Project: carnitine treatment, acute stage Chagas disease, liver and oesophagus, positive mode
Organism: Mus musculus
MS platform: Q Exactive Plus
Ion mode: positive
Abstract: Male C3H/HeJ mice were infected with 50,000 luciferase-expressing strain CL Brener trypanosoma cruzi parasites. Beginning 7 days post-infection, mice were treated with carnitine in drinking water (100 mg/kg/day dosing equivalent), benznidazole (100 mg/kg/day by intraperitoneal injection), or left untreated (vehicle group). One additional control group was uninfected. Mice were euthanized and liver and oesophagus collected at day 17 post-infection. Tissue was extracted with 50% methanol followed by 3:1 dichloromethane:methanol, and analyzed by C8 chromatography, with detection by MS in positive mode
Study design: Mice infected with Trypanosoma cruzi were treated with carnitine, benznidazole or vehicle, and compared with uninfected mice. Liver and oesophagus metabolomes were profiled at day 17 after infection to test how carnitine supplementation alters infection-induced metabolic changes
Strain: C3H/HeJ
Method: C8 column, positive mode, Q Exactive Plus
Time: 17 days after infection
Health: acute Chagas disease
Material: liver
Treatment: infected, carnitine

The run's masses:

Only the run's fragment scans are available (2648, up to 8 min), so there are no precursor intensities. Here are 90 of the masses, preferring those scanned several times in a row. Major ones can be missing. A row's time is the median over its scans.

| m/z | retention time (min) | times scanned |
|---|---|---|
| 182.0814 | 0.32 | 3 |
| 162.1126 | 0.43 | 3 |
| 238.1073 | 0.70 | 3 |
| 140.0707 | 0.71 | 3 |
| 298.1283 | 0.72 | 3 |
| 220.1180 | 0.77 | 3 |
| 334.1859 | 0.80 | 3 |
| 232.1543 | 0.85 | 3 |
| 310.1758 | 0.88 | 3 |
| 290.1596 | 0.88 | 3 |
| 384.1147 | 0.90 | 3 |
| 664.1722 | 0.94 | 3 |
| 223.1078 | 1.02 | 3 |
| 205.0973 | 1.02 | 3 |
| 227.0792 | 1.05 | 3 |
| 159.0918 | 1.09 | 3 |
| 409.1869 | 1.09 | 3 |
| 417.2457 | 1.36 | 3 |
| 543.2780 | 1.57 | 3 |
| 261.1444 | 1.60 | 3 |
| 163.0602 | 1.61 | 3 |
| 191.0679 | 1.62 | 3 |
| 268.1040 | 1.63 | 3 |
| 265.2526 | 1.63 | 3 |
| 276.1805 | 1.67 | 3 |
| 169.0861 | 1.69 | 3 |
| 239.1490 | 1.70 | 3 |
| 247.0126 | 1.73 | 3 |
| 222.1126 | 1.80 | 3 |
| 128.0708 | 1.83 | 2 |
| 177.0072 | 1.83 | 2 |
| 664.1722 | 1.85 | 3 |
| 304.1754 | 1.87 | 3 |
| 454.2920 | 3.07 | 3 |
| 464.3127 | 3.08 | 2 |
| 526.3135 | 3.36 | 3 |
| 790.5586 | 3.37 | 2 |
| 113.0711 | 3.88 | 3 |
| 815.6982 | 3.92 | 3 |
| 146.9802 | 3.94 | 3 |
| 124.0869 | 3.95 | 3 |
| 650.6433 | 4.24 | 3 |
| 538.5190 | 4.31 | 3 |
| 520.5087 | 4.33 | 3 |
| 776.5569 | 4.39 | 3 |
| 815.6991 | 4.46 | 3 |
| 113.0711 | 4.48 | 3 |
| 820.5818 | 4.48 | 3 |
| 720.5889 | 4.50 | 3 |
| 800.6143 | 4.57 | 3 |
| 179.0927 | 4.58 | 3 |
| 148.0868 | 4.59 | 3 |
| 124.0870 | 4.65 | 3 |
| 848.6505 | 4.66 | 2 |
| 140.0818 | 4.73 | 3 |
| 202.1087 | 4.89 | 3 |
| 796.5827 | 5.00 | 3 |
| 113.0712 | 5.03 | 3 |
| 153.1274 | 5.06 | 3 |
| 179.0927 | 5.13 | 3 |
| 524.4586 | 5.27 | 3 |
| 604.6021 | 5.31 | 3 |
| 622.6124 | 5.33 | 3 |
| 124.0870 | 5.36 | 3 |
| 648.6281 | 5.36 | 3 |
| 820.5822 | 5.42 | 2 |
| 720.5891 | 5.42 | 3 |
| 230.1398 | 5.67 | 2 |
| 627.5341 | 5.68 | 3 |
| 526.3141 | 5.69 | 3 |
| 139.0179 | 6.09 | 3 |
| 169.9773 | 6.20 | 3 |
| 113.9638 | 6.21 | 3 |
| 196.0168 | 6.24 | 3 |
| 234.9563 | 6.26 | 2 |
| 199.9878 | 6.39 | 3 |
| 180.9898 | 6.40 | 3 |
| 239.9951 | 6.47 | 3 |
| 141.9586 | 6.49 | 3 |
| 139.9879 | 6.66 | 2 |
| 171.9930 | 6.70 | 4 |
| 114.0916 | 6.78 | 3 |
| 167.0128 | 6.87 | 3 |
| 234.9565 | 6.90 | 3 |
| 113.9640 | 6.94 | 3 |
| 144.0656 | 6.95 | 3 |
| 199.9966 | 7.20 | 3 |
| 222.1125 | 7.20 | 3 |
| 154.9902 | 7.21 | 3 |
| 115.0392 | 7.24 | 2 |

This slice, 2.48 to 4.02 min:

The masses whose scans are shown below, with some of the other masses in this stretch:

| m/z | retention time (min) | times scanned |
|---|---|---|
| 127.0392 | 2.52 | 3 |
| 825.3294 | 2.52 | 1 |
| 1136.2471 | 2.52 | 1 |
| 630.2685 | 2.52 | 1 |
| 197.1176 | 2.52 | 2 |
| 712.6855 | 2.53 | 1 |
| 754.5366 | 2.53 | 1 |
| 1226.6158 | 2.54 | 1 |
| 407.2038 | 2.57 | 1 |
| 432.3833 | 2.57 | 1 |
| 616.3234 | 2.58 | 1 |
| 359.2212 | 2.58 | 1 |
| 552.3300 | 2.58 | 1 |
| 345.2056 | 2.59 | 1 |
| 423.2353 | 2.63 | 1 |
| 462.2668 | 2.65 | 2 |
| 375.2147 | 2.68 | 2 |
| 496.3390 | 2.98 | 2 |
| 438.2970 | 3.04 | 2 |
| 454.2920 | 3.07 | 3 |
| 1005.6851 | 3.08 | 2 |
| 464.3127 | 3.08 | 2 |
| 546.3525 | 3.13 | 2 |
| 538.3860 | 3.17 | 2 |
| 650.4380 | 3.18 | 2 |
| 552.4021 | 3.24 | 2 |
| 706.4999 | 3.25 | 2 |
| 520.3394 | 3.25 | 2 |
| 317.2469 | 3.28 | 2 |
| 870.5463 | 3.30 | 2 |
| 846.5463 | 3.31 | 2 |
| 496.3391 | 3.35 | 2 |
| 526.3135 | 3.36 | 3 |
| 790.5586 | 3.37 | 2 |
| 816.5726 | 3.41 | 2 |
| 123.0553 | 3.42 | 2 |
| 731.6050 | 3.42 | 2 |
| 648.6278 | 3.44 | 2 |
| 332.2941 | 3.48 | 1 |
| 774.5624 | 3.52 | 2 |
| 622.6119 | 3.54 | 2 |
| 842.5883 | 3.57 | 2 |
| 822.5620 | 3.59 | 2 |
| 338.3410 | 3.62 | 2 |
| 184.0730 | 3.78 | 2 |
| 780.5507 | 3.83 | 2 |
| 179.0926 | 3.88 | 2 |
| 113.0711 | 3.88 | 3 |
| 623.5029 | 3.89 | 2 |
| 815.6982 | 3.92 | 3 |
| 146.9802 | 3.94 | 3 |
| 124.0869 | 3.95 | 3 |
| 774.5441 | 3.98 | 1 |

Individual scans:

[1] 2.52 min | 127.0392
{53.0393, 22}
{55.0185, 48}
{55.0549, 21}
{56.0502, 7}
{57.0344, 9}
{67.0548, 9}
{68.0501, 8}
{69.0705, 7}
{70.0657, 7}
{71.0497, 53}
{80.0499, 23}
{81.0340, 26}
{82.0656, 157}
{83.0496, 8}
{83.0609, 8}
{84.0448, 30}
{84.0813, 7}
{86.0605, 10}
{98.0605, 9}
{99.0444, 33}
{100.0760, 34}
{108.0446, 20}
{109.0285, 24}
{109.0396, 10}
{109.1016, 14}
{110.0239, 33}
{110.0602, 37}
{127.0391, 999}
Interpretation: The ion is C6H7O3+.

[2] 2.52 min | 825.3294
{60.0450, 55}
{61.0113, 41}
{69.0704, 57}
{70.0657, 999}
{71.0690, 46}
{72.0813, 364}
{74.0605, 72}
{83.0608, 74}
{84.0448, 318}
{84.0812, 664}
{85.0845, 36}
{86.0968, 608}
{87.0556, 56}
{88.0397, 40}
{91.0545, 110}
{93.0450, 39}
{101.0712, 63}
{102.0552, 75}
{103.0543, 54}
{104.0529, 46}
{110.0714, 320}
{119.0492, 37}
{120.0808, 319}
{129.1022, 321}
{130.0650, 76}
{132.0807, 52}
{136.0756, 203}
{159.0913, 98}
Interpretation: Small ions: 159.0913 C10H11N2+, 132.0807 C9H10N+, 130.0650 C9H8N+, 120.0808 C8H10N+, 110.0714 C5H8N3+, 103.0543 C8H7+, 102.0552 C4H8NO2+, 101.0712 C4H9N2O+, 91.0545 C7H7+, 87.0556 C3H7N2O+, 86.0968 C5H12N+, 84.0812 C5H10N+, 84.0448 C4H6NO+, 83.0608 C4H7N2+, 74.0605 C3H8NO+, 72.0813 C4H10N+, 70.0657 C4H8N+, 69.0704 C5H9+, 60.0450 C2H6NO+. Possible markers: 120.0808 (phenylalanine immonium), 110.0714 (histidine immonium), 86.0968 (leucine or isoleucine immonium).

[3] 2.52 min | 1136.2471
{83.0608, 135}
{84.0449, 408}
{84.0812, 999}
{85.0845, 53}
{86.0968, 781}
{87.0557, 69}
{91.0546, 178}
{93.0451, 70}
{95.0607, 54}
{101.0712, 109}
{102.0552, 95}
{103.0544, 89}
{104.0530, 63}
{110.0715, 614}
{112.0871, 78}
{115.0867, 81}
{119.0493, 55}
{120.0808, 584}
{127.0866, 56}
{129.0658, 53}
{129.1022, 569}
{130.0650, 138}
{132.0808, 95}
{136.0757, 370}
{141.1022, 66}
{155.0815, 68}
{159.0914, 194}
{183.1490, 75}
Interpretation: Small ions: 159.0914 C10H11N2+, 132.0808 C9H10N+, 130.0650 C9H8N+, 129.0658 C5H9N2O2+, 120.0808 C8H10N+, 115.0867 C5H11N2O+, 112.0871 C5H10N3+, 110.0715 C5H8N3+, 103.0544 C8H7+, 102.0552 C4H8NO2+, 101.0712 C4H9N2O+, 95.0607 C5H7N2+, 93.0451 C5H5N2+, 91.0546 C7H7+, 87.0557 C3H7N2O+, 86.0968 C5H12N+, 84.0812 C5H10N+, 84.0449 C4H6NO+, 83.0608 C4H7N2+. Possible markers: 159.0914 (tryptophan immonium), 120.0808 (phenylalanine immonium), 110.0715 (histidine immonium).

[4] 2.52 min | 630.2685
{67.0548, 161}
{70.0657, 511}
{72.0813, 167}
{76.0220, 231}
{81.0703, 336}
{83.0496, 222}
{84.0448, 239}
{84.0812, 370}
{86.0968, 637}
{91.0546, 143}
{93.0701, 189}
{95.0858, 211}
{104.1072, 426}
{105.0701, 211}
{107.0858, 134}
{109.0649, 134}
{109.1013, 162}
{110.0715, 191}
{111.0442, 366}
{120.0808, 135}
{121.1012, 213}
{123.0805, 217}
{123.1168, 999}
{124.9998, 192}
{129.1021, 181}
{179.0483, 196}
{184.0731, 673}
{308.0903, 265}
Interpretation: Small ions: 123.1168 C9H15+, 121.1012 C9H13+, 120.0808 C8H10N+, 110.0715 C5H8N3+, 109.1013 C8H13+, 109.0649 C7H9O+, 107.0858 C8H11+, 105.0701 C8H9+, 104.1072 C5H14NO+, 95.0858 C7H11+, 93.0701 C7H9+, 91.0546 C7H7+, 86.0968 C5H12N+, 84.0812 C5H10N+, 84.0448 C4H6NO+, 83.0496 C5H7O+, 81.0703 C6H9+, 72.0813 C4H10N+, 70.0657 C4H8N+, 67.0548 C5H7+. Possible markers: 110.0715 (histidine immonium), 104.1072 (choline), 84.0812 (lysine or pipecolate immonium).

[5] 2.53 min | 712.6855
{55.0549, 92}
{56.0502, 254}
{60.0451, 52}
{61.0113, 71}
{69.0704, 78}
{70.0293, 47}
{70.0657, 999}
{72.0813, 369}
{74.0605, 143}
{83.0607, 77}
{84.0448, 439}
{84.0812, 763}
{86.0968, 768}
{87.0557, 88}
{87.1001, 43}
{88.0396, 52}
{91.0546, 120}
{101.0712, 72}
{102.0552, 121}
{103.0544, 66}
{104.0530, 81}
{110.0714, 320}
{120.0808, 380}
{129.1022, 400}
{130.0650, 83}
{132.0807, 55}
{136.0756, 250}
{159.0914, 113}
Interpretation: Small ions: 159.0914 C10H11N2+, 132.0807 C9H10N+, 130.0650 C9H8N+, 120.0808 C8H10N+, 110.0714 C5H8N3+, 103.0544 C8H7+, 102.0552 C4H8NO2+, 101.0712 C4H9N2O+, 91.0546 C7H7+, 88.0396 C3H6NO2+, 87.0557 C3H7N2O+, 86.0968 C5H12N+, 84.0812 C5H10N+, 84.0448 C4H6NO+, 83.0607 C4H7N2+, 74.0605 C3H8NO+, 72.0813 C4H10N+, 70.0657 C4H8N+, 69.0704 C5H9+, 60.0451 C2H6NO+, 56.0502 C3H6N+, 55.0549 C4H7+. Possible markers: 120.0808 (phenylalanine immonium), 110.0714 (histidine immonium), 86.0968 (leucine or isoleucine immonium).

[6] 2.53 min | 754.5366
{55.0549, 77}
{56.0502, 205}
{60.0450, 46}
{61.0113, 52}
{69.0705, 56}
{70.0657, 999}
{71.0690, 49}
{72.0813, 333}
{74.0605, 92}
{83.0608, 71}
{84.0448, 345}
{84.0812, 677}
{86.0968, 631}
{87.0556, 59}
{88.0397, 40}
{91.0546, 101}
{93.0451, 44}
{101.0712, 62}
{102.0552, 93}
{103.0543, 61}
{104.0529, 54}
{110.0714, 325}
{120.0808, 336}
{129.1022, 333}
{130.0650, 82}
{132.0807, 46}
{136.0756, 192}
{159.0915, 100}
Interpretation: Small ions: 159.0915 C10H11N2+, 130.0650 C9H8N+, 120.0808 C8H10N+, 110.0714 C5H8N3+, 103.0543 C8H7+, 102.0552 C4H8NO2+, 101.0712 C4H9N2O+, 91.0546 C7H7+, 87.0556 C3H7N2O+, 86.0968 C5H12N+, 84.0812 C5H10N+, 84.0448 C4H6NO+, 83.0608 C4H7N2+, 74.0605 C3H8NO+, 72.0813 C4H10N+, 70.0657 C4H8N+, 69.0705 C5H9+, 56.0502 C3H6N+, 55.0549 C4H7+. Possible markers: 120.0808 (phenylalanine immonium), 110.0714 (histidine immonium), 86.0968 (leucine or isoleucine immonium).

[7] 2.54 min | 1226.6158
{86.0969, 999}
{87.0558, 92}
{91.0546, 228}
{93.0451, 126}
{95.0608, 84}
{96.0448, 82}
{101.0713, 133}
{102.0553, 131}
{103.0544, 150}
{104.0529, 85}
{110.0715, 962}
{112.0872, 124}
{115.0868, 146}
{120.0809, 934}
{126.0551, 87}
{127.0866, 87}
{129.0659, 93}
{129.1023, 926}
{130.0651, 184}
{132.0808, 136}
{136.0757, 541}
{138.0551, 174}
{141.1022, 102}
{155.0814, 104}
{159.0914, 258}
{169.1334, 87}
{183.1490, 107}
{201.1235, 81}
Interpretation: Small ions: 159.0914 C10H11N2+, 132.0808 C9H10N+, 130.0651 C9H8N+, 129.0659 C5H9N2O2+, 120.0809 C8H10N+, 115.0868 C5H11N2O+, 112.0872 C5H10N3+, 110.0715 C5H8N3+, 103.0544 C8H7+, 102.0553 C4H8NO2+, 101.0713 C4H9N2O+, 96.0448 C5H6NO+, 95.0608 C5H7N2+, 93.0451 C5H5N2+, 91.0546 C7H7+, 87.0558 C3H7N2O+, 86.0969 C5H12N+. Possible markers: 159.0914 (tryptophan immonium), 130.0651 (indole methylene), 120.0809 (phenylalanine immonium).

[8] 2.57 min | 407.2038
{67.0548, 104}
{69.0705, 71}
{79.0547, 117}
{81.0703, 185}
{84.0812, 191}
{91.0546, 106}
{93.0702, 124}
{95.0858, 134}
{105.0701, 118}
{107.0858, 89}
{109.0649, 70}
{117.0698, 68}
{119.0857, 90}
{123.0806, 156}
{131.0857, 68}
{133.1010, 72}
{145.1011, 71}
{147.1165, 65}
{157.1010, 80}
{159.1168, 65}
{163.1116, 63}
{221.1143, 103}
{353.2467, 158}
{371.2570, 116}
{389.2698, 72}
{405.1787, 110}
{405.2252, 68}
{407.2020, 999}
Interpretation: C18H35N2O4S2+; most likely C18H34N2O4S2 as [M+H]+. No structure assigned. This scan alone may not settle the call. Confidence 0.73.
Peaks:
407.2020 precursor
221.1143 C9H21N2S2+
163.1116 C11H15O+
159.1168 C12H15+
157.1010 C12H13+
147.1165 C11H15+
145.1011 C11H13+
133.1010 C10H13+
131.0857 C10H11+
123.0806 C8H11O+
119.0857 C9H11+
117.0698 C9H9+
109.0649 C7H9O+
107.0858 C8H11+
105.0701 C8H9+
95.0858 C7H11+
93.0702 C7H9+
91.0546 C7H7+
84.0812 C5H10N+
81.0703 C6H9+
79.0547 C6H7+
69.0705 C5H9+
67.0548 C5H7+

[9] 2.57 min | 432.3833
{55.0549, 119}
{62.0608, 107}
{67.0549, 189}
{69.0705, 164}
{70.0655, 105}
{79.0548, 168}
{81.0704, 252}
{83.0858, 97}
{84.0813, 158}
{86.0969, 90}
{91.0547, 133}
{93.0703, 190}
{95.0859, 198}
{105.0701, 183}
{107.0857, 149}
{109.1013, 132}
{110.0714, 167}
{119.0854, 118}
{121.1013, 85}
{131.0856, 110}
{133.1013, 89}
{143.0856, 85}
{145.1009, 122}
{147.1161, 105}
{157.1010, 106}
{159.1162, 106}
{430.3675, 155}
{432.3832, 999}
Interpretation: Best ion formula, uncertain: C28H50NO2+. Confidence 0.52.
Peaks:
432.3832 precursor
159.1162 C12H15+
157.1010 C12H13+
147.1161 C11H15+
145.1009 C11H13+
143.0856 C11H11+
133.1013 C10H13+
131.0856 C10H11+
121.1013 C9H13+
119.0854 C9H11+
109.1013 C8H13+
107.0857 C8H11+
105.0701 C8H9+
95.0859 C7H11+
93.0703 C7H9+
91.0547 C7H7+
86.0969 C5H12N+
84.0813 C5H10N+
83.0858 C6H11+
81.0704 C6H9+
79.0548 C6H7+
70.0655 C4H8N+
69.0705 C5H9+
67.0549 C5H7+
62.0608 C2H8NO+
55.0549 C4H7+

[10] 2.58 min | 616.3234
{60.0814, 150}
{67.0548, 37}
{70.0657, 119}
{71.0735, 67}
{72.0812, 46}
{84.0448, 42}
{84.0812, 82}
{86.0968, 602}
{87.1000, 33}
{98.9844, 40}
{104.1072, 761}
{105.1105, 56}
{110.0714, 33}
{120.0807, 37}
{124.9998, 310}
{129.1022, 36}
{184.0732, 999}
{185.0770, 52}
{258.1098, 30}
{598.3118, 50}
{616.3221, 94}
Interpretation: Tentatively the lipid LPC 22:6;O3 (C30H50NO10P, [M+H]+). Confidence 0.67.
Peaks:
616.3221 precursor
184.0732 C5H15NO4P+
124.9998 C2H6O4P+
104.1072 C5H14NO+
98.9844 H4O4P+
86.0968 C5H12N+
84.0812 C5H10N+
84.0448 C4H6NO+
72.0812 C4H10N+
70.0657 C4H8N+
60.0814 C3H10N+

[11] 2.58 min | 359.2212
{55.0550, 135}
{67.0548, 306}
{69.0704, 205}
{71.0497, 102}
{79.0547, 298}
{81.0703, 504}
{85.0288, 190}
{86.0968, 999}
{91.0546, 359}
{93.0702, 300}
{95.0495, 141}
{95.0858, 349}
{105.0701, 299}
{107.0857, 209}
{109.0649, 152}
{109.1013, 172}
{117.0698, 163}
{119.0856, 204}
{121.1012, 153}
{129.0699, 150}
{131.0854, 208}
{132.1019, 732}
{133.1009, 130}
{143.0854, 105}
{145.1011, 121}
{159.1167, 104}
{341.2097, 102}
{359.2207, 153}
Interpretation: Small ions: 159.1167 C12H15+, 145.1011 C11H13+, 143.0854 C11H11+, 133.1009 C10H13+, 131.0854 C10H11+, 129.0699 C10H9+, 121.1012 C9H13+, 119.0856 C9H11+, 117.0698 C9H9+, 109.1013 C8H13+, 109.0649 C7H9O+, 107.0857 C8H11+, 105.0701 C8H9+, 95.0858 C7H11+, 95.0495 C6H7O+, 93.0702 C7H9+, 91.0546 C7H7+, 86.0968 C5H12N+, 85.0288 C4H5O2+, 81.0703 C6H9+, 79.0547 C6H7+, 71.0497 C4H7O+, 69.0704 C5H9+, 67.0548 C5H7+, 55.0550 C4H7+. Possible markers: 91.0546 (benzyl or tropylium), 86.0968 (leucine or isoleucine immonium).

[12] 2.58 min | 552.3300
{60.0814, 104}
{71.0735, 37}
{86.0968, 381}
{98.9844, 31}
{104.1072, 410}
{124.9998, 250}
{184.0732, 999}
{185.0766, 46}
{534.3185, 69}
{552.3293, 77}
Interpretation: Tentatively the lipid LPC 18:2;O2 (C26H50NO9P, [M+H]+). Confidence 0.90.
Peaks:
552.3293 precursor
534.3185 C26H49NO8P+ (H2O lost)
184.0732 C5H15NO4P+
124.9998 C2H6O4P+
104.1072 C5H14NO+
86.0968 C5H12N+
60.0814 C3H10N+

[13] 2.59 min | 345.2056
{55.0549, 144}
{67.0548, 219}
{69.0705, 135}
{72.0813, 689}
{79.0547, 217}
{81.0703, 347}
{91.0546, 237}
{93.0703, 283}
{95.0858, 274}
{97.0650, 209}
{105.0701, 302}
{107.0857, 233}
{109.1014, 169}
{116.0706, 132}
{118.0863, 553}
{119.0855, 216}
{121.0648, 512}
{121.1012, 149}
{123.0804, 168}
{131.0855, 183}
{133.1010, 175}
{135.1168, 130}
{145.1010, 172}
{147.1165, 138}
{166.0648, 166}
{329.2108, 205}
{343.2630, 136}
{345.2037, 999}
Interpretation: Small ions: 147.1165 C11H15+, 145.1010 C11H13+, 135.1168 C10H15+, 133.1010 C10H13+, 131.0855 C10H11+, 121.1012 C9H13+, 119.0855 C9H11+, 118.0863 C5H12NO2+, 116.0706 C5H10NO2+, 109.1014 C8H13+, 107.0857 C8H11+, 105.0701 C8H9+, 97.0650 C6H9O+, 95.0858 C7H11+, 93.0703 C7H9+, 91.0546 C7H7+, 81.0703 C6H9+, 79.0547 C6H7+, 72.0813 C4H10N+, 69.0705 C5H9+, 67.0548 C5H7+, 55.0549 C4H7+. Possible markers: 91.0546 (benzyl or tropylium).

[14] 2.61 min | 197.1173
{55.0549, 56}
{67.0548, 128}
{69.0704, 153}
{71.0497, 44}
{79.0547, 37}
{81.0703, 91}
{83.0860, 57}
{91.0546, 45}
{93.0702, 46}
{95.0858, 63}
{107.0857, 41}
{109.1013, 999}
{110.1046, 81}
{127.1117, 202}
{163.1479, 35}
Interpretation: Best ion formula, uncertain: C11H17O3+. This scan alone may not settle the call. Confidence 0.89.
Peaks:
127.1117 C8H15O+ (C3H2O2 lost)
109.1013 C8H13+ (C3H4O3 lost)
107.0857 C8H11+ (C3H6O3 lost)
95.0858 C7H11+
93.0702 C7H9+
91.0546 C7H7+
83.0860 C6H11+
81.0703 C6H9+
71.0497 C4H7O+
69.0704 C5H9+
67.0548 C5H7+
55.0549 C4H7+

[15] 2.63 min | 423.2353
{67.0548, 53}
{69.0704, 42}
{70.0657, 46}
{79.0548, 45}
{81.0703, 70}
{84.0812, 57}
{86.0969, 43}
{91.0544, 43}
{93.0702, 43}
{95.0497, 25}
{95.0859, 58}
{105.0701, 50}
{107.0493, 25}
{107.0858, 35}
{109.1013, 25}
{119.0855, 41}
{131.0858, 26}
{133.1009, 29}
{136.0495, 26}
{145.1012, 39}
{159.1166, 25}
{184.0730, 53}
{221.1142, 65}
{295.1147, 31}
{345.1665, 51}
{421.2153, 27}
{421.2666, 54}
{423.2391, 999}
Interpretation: Small ions: 159.1166 C12H15+, 145.1012 C11H13+, 133.1009 C10H13+, 131.0858 C10H11+, 119.0855 C9H11+, 109.1013 C8H13+, 107.0858 C8H11+, 107.0493 C7H7O+, 105.0701 C8H9+, 95.0859 C7H11+, 95.0497 C6H7O+, 93.0702 C7H9+, 91.0544 C7H7+, 86.0969 C5H12N+, 84.0812 C5H10N+, 81.0703 C6H9+, 79.0548 C6H7+, 70.0657 C4H8N+, 69.0704 C5H9+, 67.0548 C5H7+. Possible markers: 91.0544 (benzyl or tropylium), 84.0812 (lysine or pipecolate immonium), 70.0657 (proline immonium).

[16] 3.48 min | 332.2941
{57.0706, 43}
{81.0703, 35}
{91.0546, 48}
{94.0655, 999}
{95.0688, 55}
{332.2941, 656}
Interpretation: C22H38NO+; most likely C22H37NO as [M+H]+. No structure assigned. Confidence 0.97. Likely class: Benzene and substituted derivatives.
Ranked candidates for C22H37NO [M+H]+:
N-phenylhexadecanamide, CCCCCCCCCCCCCCCC(=O)Nc1ccccc1 (0.48)
something else (0.52)
Peaks:
332.2941 precursor
94.0655 C6H8N+
91.0546 C7H7+
57.0706 C4H9+

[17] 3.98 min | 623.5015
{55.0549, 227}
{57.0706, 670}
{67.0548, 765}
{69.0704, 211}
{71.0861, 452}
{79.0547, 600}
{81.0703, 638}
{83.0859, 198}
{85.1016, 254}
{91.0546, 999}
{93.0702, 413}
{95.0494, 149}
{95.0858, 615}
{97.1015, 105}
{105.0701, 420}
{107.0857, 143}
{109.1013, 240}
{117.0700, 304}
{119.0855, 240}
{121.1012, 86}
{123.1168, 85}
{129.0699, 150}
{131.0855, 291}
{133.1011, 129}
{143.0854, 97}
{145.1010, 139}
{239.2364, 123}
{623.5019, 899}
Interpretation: Best ion formula, uncertain: C41H67O4+.
Peaks:
623.5019 precursor
239.2364 C16H31O+
145.1010 C11H13+
143.0854 C11H11+
133.1011 C10H13+
131.0855 C10H11+
129.0699 C10H9+
123.1168 C9H15+
121.1012 C9H13+
119.0855 C9H11+
117.0700 C9H9+
109.1013 C8H13+
107.0857 C8H11+
105.0701 C8H9+
97.1015 C7H13+
95.0858 C7H11+
95.0494 C6H7O+
93.0702 C7H9+
91.0546 C7H7+
85.1016 C6H13+
83.0859 C6H11+
81.0703 C6H9+
79.0547 C6H7+
71.0861 C5H11+
69.0704 C5H9+
67.0548 C5H7+
57.0706 C4H9+
55.0549 C4H7+

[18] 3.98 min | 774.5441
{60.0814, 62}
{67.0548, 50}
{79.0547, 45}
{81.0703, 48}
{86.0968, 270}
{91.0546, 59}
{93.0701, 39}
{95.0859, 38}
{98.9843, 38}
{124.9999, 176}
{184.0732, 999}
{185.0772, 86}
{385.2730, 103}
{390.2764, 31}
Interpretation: Best ion formula, uncertain: C45H77NO7P+. This scan alone may not settle the call. Confidence 0.80.
Peaks:
184.0732 C5H15NO4P+
124.9999 C2H6O4P+
91.0546 C7H7+
86.0968 C5H12N+
81.0703 C6H9+
79.0547 C6H7+
67.0548 C5H7+
60.0814 C3H10N+

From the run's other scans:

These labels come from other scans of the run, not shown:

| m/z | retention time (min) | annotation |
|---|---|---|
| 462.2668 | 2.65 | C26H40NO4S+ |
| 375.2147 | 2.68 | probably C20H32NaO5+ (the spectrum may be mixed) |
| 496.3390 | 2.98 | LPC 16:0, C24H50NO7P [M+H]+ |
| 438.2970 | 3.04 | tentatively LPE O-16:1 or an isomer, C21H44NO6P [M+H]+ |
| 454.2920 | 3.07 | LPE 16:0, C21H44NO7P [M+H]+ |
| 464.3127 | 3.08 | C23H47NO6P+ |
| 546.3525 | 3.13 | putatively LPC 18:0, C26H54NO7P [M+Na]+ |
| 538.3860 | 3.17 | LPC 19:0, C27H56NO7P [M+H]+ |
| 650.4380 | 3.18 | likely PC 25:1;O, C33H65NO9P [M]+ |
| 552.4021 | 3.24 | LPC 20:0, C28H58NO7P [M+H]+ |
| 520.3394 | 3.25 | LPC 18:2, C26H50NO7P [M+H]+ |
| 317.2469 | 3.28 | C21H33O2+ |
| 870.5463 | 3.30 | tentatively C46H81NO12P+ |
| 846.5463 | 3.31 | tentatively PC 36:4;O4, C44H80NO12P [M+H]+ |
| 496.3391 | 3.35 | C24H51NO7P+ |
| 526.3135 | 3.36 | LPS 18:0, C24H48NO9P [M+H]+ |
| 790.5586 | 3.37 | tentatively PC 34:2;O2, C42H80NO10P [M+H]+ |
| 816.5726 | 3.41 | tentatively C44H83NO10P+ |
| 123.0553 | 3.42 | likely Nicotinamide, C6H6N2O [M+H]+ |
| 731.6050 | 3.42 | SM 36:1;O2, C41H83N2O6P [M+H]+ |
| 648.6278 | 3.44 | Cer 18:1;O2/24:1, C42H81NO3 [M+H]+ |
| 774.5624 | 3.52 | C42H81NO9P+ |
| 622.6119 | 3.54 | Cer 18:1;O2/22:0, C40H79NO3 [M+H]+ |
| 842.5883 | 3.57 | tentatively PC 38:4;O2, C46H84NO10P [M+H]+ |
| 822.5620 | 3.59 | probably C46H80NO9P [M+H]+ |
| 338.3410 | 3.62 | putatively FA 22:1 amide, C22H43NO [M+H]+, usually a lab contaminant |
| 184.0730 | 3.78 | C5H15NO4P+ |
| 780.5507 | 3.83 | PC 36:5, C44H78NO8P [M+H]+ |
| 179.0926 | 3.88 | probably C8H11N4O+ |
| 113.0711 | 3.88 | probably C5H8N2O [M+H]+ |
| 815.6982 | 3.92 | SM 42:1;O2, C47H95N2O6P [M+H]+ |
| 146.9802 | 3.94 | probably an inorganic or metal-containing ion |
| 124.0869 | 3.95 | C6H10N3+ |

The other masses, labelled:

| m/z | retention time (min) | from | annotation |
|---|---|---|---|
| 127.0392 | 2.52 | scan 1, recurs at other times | probably C6H7O3+ (perhaps background, or a peak's tail) |
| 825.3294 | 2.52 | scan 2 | unassigned |
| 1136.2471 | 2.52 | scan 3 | unassigned |
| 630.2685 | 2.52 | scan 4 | unassigned |
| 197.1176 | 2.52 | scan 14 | tentatively C11H17O3+ |
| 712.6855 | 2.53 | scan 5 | unassigned |
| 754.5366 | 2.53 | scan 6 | unassigned |
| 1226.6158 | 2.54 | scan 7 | unassigned |
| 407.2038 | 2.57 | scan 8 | probably C18H34N2O4S2 [M+H]+ |
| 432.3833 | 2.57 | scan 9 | tentatively C28H50NO2+ |
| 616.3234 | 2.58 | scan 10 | tentatively LPC 22:6;O3, C30H50NO10P [M+H]+ |
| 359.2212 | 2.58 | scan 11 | unassigned |
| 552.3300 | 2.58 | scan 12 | tentatively LPC 18:2;O2, C26H50NO9P [M+H]+ |
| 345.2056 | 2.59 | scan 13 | unassigned |
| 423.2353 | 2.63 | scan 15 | unassigned |
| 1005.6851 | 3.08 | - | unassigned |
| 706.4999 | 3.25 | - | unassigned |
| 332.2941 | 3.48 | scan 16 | probably C22H37NO [M+H]+ |
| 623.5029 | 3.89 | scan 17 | tentatively C41H67O4+ |
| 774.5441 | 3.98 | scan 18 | tentatively C45H77NO7P+ |